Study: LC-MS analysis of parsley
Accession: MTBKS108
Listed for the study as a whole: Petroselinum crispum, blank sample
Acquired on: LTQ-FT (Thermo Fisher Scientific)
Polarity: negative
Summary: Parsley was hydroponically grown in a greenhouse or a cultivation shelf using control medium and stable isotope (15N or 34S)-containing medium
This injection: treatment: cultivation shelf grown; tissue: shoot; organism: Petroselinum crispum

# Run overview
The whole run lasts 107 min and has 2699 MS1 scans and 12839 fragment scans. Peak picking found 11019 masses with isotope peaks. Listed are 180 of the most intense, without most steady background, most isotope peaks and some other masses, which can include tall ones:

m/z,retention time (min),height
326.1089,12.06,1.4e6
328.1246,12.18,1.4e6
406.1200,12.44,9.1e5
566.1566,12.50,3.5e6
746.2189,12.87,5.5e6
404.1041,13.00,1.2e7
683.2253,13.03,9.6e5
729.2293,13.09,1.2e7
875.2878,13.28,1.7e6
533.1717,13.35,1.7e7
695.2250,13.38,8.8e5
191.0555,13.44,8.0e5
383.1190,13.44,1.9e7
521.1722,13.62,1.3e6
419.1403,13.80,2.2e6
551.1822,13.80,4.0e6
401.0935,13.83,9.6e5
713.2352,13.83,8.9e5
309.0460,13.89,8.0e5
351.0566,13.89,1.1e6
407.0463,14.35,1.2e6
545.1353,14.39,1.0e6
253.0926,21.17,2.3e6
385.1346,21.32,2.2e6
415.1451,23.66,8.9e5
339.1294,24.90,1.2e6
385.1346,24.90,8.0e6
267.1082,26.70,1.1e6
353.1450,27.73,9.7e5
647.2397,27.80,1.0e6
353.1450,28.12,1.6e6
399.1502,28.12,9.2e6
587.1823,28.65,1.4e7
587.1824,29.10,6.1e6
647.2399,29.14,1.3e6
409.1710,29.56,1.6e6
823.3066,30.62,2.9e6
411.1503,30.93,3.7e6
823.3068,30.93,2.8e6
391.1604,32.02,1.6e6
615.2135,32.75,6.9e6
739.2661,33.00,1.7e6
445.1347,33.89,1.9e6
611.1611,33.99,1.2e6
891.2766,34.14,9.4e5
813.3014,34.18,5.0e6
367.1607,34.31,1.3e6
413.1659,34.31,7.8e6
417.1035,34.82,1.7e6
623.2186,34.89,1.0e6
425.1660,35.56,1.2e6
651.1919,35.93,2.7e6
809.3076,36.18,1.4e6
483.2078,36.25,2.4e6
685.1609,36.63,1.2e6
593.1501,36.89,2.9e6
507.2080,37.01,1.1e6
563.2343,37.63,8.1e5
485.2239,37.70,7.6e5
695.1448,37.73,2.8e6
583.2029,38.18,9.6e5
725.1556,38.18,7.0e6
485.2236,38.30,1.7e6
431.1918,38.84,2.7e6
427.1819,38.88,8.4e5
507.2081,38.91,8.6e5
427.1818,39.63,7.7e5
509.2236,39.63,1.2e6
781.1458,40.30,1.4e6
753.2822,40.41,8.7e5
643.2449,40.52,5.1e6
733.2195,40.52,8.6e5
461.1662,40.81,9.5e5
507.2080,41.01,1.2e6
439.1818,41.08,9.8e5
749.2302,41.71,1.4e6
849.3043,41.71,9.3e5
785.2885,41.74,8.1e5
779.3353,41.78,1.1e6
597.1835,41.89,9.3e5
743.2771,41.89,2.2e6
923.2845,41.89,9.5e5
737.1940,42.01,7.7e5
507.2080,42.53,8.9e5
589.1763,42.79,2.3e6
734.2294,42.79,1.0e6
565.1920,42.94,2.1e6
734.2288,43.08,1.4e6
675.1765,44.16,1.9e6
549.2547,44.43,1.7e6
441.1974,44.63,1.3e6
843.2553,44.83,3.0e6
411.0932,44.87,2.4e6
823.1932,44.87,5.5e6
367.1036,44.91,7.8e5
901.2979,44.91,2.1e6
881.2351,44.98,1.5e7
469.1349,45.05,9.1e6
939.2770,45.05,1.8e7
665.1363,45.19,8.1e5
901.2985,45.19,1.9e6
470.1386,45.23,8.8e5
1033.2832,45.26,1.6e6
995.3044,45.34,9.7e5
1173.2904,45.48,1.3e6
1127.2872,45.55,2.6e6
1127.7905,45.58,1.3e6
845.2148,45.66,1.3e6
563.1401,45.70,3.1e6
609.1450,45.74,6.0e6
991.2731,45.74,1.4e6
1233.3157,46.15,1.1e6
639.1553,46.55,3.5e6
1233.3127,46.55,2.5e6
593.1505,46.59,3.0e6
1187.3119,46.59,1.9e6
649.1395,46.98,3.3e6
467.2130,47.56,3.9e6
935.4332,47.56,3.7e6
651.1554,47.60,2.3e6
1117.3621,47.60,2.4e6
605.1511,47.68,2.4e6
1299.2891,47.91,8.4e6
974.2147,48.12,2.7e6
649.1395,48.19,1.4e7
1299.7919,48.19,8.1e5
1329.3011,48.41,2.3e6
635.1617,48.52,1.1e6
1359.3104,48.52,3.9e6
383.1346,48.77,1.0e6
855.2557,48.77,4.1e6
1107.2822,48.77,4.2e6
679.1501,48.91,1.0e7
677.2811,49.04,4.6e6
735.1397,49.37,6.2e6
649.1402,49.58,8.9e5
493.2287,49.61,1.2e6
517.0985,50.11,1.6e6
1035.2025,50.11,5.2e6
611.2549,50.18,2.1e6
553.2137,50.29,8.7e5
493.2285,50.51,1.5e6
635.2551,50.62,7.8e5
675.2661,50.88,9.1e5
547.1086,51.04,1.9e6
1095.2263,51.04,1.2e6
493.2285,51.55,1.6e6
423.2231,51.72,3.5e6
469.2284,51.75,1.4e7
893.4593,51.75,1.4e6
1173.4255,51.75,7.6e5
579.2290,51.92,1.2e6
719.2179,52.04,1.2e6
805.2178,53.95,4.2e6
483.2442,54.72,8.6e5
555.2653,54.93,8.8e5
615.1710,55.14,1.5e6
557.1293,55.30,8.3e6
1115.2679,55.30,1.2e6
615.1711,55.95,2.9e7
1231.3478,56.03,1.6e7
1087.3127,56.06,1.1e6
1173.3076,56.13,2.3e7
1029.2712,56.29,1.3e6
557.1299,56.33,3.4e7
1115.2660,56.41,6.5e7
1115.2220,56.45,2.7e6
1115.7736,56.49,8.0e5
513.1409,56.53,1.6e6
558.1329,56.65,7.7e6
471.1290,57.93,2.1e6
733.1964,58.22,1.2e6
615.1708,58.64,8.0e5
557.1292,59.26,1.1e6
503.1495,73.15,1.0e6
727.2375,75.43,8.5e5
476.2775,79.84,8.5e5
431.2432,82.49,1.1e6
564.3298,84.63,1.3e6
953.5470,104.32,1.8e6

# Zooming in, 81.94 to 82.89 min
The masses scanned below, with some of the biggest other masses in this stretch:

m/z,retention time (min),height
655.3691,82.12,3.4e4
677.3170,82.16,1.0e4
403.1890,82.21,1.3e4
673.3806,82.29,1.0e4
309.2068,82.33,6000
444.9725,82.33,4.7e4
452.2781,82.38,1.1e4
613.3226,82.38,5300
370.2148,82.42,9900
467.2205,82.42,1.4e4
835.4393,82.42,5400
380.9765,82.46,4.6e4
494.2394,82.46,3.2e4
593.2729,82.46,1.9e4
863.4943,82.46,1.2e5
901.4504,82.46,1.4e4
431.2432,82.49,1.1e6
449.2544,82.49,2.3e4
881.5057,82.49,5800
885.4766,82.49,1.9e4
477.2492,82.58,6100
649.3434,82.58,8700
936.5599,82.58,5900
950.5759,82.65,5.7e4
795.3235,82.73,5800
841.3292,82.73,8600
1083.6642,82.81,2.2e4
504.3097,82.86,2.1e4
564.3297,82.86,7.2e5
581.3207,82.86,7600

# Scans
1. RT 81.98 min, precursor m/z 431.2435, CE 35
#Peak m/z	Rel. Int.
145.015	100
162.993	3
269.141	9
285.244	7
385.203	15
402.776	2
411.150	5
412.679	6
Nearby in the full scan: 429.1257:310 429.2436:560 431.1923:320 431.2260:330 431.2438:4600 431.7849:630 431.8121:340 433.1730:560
Composition C25H35O6-; not identified further. A better scan would help confirm this. Estimated probability 0.97.
Fragment ions: 145.015 = C5H5O5-; 385.203 = C23H29O5- (C2H6O lost)

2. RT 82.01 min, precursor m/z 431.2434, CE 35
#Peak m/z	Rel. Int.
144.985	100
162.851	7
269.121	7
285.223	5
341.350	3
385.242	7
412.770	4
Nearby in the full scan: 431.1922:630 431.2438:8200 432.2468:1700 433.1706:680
Composition C25H35O6-; not identified further. A better scan would help confirm this. Much of the strong signal is not assigned to this ion.

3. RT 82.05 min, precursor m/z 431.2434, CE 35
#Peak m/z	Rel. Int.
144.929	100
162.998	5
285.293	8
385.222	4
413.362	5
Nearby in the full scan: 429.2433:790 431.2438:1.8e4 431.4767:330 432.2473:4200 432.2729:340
Composition C25H35O6-; not identified further. A better scan would help confirm this. Much of the strong signal is not assigned to this ion.

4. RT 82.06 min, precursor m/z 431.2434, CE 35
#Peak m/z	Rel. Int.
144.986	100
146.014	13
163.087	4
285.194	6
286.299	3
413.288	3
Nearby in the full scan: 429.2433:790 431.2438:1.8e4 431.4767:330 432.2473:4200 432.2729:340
Composition C25H35O6-; not identified further. A better scan would help confirm this. Much of the strong signal is not assigned to this ion.

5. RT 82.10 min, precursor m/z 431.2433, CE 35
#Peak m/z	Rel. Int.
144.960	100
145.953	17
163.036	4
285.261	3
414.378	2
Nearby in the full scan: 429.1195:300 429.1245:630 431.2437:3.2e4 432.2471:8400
Composition C25H35O6-; not identified further. A better scan would help confirm this. Much of the strong signal is not assigned to this ion.

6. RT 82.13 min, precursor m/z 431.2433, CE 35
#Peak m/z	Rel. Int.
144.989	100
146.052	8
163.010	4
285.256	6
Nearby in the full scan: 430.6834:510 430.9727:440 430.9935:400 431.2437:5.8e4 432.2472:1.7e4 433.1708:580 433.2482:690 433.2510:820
Composition C25H35O6-; not identified further. A better scan would help confirm this. Much of the strong signal is not assigned to this ion.

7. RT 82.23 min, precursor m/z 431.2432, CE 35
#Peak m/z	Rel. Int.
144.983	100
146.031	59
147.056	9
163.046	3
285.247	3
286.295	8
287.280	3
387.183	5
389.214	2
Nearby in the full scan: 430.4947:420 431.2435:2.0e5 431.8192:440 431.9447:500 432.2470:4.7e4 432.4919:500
Composition C25H35O6-; not identified further. A better scan would help confirm this. Much of the strong signal is not assigned to this ion.

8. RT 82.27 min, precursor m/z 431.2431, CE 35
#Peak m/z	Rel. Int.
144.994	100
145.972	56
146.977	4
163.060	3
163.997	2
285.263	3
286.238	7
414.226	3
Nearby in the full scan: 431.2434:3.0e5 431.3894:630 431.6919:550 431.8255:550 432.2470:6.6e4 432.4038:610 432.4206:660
Composition C25H35O6-; not identified further. A better scan would help confirm this. Much of the strong signal is not assigned to this ion.

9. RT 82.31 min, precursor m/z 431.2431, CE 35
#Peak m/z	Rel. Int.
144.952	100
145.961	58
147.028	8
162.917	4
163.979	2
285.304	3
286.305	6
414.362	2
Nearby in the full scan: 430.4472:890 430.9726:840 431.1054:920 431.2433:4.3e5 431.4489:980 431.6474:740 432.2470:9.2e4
Composition C25H35O6-; not identified further. A better scan would help confirm this. Much of the strong signal is not assigned to this ion.

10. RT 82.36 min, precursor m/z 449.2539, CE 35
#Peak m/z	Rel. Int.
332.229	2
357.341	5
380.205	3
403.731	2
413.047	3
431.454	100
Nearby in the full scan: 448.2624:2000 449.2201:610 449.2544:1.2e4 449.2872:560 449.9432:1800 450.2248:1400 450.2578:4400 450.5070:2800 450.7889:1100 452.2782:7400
Tentative composition C25H37O7-. This ion alone may not settle the call. Much of the strong signal is not assigned to this ion.

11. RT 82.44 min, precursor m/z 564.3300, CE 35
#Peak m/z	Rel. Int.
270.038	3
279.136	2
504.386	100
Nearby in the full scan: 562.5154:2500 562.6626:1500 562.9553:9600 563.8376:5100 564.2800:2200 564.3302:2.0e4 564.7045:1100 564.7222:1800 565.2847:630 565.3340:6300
Tentative composition C27H51NO9P-. A better scan would help confirm this. Much of the strong signal is not assigned to this ion.

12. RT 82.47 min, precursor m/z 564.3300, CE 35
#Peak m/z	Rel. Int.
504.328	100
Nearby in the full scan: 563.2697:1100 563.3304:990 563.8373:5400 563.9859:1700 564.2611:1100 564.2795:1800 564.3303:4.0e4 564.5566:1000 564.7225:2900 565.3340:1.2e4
Tentative composition C27H51NO9P-. A better scan would help confirm this.

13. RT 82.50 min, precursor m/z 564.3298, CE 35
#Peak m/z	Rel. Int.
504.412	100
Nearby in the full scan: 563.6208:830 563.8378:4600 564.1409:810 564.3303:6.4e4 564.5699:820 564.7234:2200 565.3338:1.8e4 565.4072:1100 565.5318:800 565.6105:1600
Composition C27H51NO9P-; not identified further. A better scan would help confirm this. Much of the strong signal is not assigned to this ion.

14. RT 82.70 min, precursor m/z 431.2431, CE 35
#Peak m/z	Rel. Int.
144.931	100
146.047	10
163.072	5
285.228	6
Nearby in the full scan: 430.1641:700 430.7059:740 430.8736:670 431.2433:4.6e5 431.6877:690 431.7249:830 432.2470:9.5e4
Composition C25H35O6-; not identified further. A better scan would help confirm this. Much of the strong signal is not assigned to this ion.

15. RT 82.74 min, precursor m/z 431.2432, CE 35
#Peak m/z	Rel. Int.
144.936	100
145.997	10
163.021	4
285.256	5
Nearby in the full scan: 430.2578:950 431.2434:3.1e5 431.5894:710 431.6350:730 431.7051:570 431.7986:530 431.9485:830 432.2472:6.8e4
Composition C25H35O6-; not identified further. A better scan would help confirm this. Much of the strong signal is not assigned to this ion.

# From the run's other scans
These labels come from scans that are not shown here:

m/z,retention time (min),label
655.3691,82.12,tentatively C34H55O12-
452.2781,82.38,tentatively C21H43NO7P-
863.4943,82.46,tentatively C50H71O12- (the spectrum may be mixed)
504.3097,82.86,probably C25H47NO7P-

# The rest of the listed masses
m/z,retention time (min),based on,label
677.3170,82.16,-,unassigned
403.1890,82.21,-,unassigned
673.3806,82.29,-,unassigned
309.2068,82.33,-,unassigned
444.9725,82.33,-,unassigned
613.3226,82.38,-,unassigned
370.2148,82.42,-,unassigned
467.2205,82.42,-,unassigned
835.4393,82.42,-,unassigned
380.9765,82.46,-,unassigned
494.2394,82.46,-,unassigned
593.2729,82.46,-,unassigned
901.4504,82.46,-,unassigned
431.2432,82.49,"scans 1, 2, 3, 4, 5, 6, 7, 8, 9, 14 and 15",probably C25H35O6-
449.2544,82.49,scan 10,tentatively C25H37O7- (the spectrum may be mixed)
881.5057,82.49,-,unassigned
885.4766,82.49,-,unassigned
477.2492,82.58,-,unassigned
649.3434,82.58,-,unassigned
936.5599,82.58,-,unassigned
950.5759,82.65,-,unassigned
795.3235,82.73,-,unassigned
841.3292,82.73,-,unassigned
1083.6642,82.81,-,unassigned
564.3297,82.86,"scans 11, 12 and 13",tentatively C27H51NO9P- (the spectrum may be mixed)
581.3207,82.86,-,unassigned